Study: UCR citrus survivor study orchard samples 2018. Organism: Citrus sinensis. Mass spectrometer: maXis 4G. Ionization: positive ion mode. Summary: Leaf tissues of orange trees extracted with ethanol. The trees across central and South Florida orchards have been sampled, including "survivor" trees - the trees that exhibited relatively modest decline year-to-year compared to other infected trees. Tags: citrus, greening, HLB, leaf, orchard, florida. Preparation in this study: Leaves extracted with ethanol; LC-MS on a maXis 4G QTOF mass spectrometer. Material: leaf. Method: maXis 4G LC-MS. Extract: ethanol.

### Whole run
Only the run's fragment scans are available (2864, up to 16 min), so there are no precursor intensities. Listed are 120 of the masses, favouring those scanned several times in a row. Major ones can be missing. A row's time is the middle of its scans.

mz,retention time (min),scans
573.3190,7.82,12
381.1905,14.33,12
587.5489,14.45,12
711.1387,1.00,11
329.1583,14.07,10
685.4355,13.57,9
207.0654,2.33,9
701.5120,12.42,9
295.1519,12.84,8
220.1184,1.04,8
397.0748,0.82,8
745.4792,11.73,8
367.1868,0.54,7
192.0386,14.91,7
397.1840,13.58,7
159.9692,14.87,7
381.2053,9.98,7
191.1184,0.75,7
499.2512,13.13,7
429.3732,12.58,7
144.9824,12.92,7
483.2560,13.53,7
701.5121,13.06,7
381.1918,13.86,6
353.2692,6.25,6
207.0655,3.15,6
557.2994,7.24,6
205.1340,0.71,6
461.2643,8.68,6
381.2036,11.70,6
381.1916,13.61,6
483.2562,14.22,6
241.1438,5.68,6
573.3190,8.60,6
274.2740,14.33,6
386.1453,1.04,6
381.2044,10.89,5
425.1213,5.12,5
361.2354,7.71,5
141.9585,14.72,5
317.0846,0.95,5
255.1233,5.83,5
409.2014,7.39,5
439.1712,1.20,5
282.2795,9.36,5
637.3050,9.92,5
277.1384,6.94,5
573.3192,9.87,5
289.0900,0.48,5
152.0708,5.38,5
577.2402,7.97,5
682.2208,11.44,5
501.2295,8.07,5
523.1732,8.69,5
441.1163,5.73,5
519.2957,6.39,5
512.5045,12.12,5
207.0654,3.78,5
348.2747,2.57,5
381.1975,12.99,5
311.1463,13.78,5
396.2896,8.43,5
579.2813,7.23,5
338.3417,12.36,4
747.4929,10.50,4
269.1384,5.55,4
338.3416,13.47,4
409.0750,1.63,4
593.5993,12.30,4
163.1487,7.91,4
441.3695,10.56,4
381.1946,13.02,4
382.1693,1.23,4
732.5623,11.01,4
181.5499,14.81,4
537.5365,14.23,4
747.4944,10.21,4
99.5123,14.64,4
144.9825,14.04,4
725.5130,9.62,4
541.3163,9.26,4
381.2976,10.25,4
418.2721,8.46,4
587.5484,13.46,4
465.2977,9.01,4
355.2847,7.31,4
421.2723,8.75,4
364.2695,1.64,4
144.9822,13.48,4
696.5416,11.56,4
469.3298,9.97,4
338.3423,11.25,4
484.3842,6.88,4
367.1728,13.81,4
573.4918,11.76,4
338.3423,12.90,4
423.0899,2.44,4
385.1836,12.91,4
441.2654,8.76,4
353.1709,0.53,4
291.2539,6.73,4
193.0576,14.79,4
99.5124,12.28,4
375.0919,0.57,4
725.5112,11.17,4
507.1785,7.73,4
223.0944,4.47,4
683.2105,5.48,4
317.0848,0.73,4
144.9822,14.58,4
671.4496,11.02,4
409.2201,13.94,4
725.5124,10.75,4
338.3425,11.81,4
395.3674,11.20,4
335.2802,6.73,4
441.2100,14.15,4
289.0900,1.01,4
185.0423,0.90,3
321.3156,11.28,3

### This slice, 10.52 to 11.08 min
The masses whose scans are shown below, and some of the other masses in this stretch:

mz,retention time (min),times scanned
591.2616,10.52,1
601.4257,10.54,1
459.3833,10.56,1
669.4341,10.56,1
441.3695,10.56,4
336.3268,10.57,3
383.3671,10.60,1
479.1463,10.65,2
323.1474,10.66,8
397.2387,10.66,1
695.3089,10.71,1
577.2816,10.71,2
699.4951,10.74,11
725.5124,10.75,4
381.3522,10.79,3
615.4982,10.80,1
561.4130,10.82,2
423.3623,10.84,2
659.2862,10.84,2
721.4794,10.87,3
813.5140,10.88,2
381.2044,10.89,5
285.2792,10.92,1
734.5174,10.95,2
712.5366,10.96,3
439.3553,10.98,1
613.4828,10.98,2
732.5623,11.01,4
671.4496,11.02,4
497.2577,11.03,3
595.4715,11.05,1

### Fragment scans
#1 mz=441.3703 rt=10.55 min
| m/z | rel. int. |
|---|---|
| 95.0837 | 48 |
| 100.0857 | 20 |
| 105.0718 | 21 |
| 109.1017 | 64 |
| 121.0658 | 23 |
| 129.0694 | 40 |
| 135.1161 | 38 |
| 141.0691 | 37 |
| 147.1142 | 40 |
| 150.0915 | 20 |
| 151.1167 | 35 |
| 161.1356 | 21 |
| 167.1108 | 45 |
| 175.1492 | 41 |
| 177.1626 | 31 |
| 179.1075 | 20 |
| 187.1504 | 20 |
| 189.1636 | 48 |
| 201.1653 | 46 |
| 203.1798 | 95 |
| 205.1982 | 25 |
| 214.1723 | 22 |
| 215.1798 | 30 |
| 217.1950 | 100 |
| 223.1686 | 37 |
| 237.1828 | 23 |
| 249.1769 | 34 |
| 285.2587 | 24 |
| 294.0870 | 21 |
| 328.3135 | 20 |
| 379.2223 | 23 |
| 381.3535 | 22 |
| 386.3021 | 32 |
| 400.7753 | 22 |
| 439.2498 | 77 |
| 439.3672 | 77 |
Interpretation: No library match. No formula scored well. Low-mass fragments fit 150.0915 C9H12NO+, 129.0694 C10H9+, 109.1017 C8H13+.

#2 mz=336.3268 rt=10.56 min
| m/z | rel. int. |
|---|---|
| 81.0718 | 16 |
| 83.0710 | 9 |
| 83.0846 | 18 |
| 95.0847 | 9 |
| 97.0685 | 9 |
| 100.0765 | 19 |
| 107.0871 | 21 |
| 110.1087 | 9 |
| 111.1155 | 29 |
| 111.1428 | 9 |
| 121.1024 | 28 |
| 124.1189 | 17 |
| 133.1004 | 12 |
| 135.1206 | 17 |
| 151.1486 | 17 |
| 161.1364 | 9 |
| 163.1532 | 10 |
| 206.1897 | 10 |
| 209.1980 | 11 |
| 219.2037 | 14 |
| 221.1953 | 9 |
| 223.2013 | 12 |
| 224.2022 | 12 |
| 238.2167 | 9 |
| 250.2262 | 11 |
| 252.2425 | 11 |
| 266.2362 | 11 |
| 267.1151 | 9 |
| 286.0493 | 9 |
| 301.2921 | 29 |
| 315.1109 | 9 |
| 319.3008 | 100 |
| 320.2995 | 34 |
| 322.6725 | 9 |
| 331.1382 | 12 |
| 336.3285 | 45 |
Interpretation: Best ion formula, uncertain: C22H42NO+.

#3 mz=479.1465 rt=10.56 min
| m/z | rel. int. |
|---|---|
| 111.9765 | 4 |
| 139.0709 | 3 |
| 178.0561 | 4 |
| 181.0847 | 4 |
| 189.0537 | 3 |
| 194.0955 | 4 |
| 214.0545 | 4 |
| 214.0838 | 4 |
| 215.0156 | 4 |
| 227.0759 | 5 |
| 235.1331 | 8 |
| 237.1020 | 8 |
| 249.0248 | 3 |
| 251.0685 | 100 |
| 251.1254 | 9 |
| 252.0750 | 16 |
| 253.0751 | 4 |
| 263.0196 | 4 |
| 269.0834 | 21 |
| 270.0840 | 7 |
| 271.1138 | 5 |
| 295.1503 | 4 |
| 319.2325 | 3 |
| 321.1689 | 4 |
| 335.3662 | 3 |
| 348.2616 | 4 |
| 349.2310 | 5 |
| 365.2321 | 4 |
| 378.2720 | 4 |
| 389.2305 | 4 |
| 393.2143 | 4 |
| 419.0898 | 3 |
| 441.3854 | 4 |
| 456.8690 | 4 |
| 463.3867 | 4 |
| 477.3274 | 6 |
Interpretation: Best ion formula, uncertain: C28H24NaO6+. Confidence 0.51.
Annotated peaks:
  251.0685: C14H12NaO3+
  252.0750: C14H13NaO3+•

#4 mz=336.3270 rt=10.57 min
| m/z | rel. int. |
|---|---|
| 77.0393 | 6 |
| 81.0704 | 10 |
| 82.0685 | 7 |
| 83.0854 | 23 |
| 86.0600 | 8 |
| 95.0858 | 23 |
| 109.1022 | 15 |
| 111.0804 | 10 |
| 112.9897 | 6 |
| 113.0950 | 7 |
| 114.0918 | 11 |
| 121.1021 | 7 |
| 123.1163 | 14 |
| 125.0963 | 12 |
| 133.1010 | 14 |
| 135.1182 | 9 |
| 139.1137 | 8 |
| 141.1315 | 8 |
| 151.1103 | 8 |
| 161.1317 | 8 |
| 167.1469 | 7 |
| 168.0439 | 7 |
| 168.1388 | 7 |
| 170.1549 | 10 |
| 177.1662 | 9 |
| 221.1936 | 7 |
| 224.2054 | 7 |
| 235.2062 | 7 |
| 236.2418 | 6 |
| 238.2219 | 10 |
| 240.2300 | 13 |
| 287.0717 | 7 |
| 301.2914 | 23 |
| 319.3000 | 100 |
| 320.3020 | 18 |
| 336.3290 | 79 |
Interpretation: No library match. Formula candidates: C22H42NO+ 0.81. Top candidate: [M+H]+ of C22H41NO. If C22H42NO+: fragments: 319.3000 C22H39O+, 235.2062 C16H27O+, 170.1549 C10H20NO+, 168.1388 C10H18NO+, 161.1317 C12H17+, 133.1010 C10H13+, 125.0963 C8H13O+, 123.1163 C9H15+, 121.1021 C9H13+, 114.0918 C6H12NO+, 111.0804 C7H11O+, 109.1022 C8H13+, 95.0858 C7H11+, 86.0600 C4H8NO+, 83.0854 C6H11+, 81.0704 C6H9+, 77.0393 C6H5+. Losses from the precursor: NH3 to 319.3000.

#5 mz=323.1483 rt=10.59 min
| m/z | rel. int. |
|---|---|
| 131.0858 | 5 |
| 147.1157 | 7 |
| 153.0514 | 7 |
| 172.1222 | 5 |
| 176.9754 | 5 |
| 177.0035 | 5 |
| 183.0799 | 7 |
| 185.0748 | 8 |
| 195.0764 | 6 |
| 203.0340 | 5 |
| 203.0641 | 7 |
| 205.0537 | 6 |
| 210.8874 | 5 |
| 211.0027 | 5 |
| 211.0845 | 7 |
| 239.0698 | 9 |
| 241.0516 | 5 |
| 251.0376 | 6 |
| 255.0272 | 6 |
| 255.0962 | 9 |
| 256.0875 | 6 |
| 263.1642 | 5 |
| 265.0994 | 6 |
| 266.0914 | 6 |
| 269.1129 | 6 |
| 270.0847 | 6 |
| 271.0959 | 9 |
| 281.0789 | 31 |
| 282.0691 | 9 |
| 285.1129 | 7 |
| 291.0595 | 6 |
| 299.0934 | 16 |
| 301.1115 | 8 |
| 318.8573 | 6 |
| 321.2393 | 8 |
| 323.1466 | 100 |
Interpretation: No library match. No formula scored well. Losses from the precursor: C6H8O6 to 147.1157. Low-mass fragments fit 131.0858 C10H11+.

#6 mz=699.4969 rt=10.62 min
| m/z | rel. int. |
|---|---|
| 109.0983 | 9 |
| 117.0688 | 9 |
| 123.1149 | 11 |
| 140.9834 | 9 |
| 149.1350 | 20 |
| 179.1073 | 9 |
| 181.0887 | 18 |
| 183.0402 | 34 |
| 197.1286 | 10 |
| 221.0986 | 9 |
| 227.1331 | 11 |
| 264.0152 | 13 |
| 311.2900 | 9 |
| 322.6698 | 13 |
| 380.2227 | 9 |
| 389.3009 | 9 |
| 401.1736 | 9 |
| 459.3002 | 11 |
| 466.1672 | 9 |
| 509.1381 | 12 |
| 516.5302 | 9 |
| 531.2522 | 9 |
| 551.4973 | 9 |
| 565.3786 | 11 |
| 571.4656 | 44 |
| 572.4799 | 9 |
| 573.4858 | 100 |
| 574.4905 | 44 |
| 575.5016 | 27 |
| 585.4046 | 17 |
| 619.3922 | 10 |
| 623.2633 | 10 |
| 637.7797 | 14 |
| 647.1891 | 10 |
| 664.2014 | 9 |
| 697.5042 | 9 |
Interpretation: Ion C39H72O8P+, likely [M+H]+ of C39H71O8P; structure open.

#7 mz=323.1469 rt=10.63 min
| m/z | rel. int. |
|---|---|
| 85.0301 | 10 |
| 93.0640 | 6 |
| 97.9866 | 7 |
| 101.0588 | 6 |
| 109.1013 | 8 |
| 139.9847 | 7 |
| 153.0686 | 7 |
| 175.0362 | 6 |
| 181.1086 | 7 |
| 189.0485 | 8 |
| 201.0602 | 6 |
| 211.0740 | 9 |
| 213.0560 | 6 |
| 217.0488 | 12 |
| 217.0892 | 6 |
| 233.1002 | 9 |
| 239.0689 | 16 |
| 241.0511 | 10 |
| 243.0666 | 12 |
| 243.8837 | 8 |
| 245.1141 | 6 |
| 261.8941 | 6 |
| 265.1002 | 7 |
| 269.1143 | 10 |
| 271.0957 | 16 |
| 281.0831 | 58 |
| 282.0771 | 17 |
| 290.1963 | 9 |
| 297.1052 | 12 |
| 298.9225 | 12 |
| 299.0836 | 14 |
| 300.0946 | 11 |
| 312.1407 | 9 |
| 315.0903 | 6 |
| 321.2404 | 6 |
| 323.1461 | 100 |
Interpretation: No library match. No formula scored well. Losses from the precursor: 3 H2O to 269.1143. Low-mass fragments fit 109.1013 C8H13+.

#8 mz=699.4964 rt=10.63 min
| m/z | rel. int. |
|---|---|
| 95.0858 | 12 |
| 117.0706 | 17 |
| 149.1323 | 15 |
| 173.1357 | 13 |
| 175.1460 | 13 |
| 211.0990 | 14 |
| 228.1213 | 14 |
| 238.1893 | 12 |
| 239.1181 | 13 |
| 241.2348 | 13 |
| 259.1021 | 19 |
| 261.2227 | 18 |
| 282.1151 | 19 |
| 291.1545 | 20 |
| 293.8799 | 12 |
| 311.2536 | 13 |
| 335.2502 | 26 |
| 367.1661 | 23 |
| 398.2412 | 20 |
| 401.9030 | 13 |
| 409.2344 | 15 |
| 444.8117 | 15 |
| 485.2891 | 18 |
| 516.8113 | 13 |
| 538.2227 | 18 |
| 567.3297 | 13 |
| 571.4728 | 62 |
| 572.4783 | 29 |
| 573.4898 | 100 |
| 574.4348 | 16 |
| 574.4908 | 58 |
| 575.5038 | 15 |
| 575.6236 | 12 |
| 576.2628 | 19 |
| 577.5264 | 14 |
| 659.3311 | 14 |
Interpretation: Likely CCCCCC=CCC=CCCCCCCCC(=O)OC(COC(=O)CCCCCCCC=CCCCCCC)COP(=O)(O)OCC or a close isomer (C39H71O8P, [M+H]+).

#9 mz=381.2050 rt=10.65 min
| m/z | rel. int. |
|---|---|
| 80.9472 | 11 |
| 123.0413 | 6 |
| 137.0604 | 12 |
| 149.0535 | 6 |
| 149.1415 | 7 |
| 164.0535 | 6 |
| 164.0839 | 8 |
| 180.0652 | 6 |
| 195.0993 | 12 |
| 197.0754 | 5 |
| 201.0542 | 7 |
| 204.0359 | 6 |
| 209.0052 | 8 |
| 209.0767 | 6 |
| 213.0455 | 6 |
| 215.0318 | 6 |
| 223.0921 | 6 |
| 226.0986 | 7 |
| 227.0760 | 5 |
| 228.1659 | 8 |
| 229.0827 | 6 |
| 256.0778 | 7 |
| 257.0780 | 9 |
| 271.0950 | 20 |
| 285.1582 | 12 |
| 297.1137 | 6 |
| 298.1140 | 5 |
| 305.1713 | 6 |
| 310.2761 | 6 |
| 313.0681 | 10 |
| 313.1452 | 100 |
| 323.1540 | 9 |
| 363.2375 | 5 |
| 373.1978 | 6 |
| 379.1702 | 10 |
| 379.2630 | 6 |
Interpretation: Best ion formula, uncertain: C24H29O4+. A better scan would help confirm this.

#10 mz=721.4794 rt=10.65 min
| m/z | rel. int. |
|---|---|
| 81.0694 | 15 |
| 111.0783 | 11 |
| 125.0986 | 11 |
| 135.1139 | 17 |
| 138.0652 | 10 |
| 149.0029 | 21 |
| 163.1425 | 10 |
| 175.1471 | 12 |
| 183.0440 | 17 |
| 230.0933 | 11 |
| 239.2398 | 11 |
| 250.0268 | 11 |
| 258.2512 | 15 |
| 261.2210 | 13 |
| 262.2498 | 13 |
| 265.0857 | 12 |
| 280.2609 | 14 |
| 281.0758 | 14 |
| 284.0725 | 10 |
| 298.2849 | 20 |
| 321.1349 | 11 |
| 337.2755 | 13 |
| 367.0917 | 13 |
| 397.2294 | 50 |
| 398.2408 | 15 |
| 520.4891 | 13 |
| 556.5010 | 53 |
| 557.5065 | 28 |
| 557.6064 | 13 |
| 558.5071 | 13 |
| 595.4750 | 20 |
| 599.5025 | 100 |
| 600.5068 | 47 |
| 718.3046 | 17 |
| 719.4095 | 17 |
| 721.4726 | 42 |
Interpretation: Best ion formula, uncertain: C41H70O8P+. A better scan would help confirm this.

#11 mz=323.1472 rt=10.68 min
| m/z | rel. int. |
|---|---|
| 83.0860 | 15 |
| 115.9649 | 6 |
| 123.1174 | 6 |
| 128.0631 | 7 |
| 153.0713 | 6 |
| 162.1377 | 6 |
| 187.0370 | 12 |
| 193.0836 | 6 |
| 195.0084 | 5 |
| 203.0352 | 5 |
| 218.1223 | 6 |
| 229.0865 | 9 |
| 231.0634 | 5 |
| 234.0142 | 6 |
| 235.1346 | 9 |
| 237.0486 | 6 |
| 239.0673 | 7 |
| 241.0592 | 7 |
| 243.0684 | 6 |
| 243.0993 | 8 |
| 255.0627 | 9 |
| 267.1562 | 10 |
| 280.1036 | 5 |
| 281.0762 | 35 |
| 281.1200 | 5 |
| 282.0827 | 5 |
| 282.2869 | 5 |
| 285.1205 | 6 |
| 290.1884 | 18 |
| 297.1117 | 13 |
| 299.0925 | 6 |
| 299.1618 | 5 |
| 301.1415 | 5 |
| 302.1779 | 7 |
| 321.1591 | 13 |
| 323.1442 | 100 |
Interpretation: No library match. No formula scored well. Low-mass fragments fit 123.1174 C9H15+, 83.0860 C6H11+.

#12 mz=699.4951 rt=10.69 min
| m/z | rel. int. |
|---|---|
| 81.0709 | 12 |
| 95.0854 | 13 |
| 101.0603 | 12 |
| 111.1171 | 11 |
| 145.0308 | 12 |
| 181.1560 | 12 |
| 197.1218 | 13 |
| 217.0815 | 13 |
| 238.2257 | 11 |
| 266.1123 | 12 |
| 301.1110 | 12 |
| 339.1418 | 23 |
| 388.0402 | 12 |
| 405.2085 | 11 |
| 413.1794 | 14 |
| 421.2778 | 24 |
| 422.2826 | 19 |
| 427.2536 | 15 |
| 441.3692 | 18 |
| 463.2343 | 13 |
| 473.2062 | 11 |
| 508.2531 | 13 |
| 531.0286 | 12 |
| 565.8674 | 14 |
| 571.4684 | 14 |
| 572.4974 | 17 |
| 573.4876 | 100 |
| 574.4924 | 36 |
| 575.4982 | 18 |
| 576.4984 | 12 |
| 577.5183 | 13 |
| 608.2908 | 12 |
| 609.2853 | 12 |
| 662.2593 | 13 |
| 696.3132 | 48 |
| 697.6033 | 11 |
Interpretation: Composition C39H72O8P+; not identified further. A better scan would help confirm this.

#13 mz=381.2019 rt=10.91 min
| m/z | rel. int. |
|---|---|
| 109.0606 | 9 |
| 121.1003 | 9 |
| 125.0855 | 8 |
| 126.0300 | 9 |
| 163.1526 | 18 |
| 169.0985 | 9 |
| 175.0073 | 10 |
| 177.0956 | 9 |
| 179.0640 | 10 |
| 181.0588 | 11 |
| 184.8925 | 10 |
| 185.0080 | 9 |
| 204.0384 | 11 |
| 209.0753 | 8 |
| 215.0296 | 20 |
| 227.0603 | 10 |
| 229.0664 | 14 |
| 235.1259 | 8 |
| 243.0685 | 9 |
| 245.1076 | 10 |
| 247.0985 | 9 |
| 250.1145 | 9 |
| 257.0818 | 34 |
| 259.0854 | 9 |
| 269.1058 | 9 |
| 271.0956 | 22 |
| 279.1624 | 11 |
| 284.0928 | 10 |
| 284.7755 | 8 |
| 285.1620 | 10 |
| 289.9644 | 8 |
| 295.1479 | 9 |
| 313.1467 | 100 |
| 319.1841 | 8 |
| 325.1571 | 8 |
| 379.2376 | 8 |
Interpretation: Best ion formula, uncertain: C22H30NaO4+. A better scan would help confirm this. Much of the strong signal is not assigned to this ion.

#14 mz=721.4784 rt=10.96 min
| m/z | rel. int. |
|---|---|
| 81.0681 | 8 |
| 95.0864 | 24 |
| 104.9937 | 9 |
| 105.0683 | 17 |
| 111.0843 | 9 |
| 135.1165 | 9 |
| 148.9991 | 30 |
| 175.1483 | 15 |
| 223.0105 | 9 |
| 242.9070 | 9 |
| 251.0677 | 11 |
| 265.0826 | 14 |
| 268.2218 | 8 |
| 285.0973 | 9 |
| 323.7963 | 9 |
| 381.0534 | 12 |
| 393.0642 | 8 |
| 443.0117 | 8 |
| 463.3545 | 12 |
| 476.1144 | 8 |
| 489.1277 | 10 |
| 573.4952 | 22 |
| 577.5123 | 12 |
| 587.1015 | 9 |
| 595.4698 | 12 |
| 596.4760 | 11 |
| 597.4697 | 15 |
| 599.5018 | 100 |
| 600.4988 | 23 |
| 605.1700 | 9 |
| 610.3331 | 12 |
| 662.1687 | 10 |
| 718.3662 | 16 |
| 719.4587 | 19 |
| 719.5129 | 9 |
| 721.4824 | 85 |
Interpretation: Best ion formula, uncertain: C39H71NaO8P+. Confidence 0.58.
Annotated peaks:
  95.0864: C7H11+
  135.1165: C10H15+
  175.1483: C13H19+
  599.5018: C37H68NaO4+
  721.4824: precursor
Possible structures for C39H71O8P [M+Na]+ (probability):
  4% CCCC=CCC=CCCCCCCCC(=O)OC(COC(=O)CCCCCCCC=CCCCCCCCC)COP(=O)(O)OCC
  4% CCCCC=CCCCCCCCC(=O)OCC(COP(=O)(O)OCC)OC(=O)CCCCCCCCCC=CCC=CCCCCC
  4% CCCC=CCCCCCCCC(=O)OCC(COP(=O)(O)OCC)OC(=O)CCCCCCCCCC=CCC=CCCCCCC
  88% other

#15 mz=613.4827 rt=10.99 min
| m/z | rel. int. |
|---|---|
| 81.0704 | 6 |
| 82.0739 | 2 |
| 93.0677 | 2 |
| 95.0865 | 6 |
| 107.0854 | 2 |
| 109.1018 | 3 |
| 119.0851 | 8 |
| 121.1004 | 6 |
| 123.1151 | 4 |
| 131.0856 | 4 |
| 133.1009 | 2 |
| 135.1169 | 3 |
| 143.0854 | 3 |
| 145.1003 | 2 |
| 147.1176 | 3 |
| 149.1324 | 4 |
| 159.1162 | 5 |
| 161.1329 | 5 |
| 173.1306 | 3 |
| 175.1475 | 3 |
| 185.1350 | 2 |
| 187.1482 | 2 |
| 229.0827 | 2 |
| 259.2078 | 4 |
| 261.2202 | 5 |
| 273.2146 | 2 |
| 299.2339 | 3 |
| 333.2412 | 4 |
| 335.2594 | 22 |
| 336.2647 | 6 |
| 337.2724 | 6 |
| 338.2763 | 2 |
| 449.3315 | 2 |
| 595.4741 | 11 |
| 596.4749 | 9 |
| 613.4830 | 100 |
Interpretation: Ion C39H65O5+, likely [M+H]+ of C39H64O5; structure open. Confidence 0.95.
Annotated peaks:
  81.0704: C6H9+
  95.0865: C7H11+
  107.0854: C8H11+
  109.1018: C8H13+
  119.0851: C9H11+
  121.1004: C9H13+
  131.0856: C10H11+
  133.1009: C10H13+
  135.1169: C10H15+
  143.0854: C11H11+
  145.1003: C11H13+
  147.1176: C11H15+
  149.1324: C11H17+
  159.1162: C12H15+
  161.1329: C12H17+
  175.1475: C13H19+
  187.1482: C14H19+
  333.2412: C21H33O3+
  335.2594: C21H35O3+
  337.2724: C21H37O3+
  595.4741: C39H63O4+ loss of H2O
  613.4830: precursor

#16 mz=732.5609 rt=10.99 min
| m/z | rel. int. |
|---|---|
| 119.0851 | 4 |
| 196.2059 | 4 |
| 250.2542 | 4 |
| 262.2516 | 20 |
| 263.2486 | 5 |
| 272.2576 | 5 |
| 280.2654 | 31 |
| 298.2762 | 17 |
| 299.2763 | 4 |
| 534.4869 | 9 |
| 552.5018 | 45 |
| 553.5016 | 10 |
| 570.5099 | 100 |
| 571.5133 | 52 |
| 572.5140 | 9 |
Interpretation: Best ion formula, uncertain: C40H78NO10+. A better scan would help confirm this.

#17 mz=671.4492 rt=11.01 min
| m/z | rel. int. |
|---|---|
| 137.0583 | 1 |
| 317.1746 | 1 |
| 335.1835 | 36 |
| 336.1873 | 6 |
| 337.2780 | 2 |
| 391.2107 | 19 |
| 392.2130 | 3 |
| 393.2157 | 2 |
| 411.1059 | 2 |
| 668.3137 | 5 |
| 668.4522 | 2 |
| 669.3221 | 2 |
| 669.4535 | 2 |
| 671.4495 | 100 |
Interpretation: Ion C38H64NaO8+, likely [M+Na]+ of C38H64O8; structure open. A better scan would help confirm this. Confidence 0.70.
Annotated peaks:
  335.1835: C17H28NaO5+
  671.4495: precursor

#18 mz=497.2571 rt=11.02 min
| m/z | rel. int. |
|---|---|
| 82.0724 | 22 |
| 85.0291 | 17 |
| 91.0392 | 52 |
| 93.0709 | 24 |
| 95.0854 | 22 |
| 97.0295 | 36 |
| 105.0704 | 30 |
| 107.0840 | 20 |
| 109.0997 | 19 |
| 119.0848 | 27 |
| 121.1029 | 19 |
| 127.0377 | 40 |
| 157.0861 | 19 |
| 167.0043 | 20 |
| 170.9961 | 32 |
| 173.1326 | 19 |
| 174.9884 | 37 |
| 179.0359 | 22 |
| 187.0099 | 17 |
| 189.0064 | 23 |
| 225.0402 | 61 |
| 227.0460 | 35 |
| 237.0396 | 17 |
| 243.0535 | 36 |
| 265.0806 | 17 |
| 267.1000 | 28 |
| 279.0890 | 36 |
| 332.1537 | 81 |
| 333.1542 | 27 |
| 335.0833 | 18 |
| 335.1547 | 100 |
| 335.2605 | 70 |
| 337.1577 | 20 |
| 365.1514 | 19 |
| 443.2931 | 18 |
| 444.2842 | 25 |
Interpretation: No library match. No formula scored well. Low-mass fragments fit 173.1326 C13H17+, 157.0861 C8H13O3+, 119.0848 C9H11+, 105.0704 C8H9+, 95.0854 C7H11+, 91.0392 C3H7O3+, 85.0291 C4H5O2+.

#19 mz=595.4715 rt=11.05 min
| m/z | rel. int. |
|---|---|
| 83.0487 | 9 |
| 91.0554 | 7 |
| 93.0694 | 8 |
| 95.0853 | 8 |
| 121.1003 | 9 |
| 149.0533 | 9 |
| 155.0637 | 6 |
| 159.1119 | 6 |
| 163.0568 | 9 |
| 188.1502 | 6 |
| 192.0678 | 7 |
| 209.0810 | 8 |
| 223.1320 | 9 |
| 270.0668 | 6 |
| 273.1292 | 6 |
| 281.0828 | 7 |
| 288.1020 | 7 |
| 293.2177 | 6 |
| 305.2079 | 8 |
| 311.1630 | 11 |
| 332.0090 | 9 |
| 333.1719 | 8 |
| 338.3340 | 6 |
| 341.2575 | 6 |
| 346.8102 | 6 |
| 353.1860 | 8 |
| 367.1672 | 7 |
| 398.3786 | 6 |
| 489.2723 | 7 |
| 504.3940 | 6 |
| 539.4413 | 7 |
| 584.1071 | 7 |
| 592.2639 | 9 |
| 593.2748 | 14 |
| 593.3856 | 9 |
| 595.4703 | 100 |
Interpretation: Best ion formula, uncertain: C39H63O4+. A better scan would help confirm this.

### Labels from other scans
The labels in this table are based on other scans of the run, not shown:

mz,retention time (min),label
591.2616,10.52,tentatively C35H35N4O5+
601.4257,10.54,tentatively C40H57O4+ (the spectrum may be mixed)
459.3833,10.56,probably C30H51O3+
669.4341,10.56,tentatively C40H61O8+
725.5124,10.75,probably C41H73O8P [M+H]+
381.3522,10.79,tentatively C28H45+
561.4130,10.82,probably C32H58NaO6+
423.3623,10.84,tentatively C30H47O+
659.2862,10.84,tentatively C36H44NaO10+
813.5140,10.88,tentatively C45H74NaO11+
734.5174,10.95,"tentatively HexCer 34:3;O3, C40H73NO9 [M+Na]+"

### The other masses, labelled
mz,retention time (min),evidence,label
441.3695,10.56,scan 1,unassigned
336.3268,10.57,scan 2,tentatively C22H42NO+
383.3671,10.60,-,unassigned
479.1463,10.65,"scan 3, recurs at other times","tentatively C28H24NaO6+ (perhaps background, or a peak's tail)"
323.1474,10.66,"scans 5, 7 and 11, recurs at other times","unassigned (perhaps background, or a peak's tail)"
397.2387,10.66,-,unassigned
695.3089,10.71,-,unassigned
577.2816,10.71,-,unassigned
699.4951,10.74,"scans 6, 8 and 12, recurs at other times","likely CCCCCC=CCC=CCCCCCCCC(=O)OC(COC(=O)CCCCCCCC=CCCCCCC)COP(=O)(O)OCC or an isomer, C39H71O8P [M+H]+ (perhaps background, or a peak's tail)"
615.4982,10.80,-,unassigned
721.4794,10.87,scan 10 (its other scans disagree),tentatively C41H70O8P+
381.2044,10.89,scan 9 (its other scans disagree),tentatively C24H29O4+
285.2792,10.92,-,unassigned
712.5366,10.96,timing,probably [M+H]+ of the molecule that gives 734.5174 (tentatively HexCer 34:3;O3)
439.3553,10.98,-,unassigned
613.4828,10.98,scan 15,probably C39H64O5 [M+H]+
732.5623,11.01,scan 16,tentatively C40H78NO10+
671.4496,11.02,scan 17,probably C38H64O8 [M+Na]+
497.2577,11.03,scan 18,unassigned
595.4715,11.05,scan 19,tentatively C39H63O4+

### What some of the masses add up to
- At 10.95 min, 2 masses probably come from one molecule, tentatively HexCer 34:3;O3 (C40H73NO9): 734.5174 [M+Na]+ and 712.5366 [M+H]+.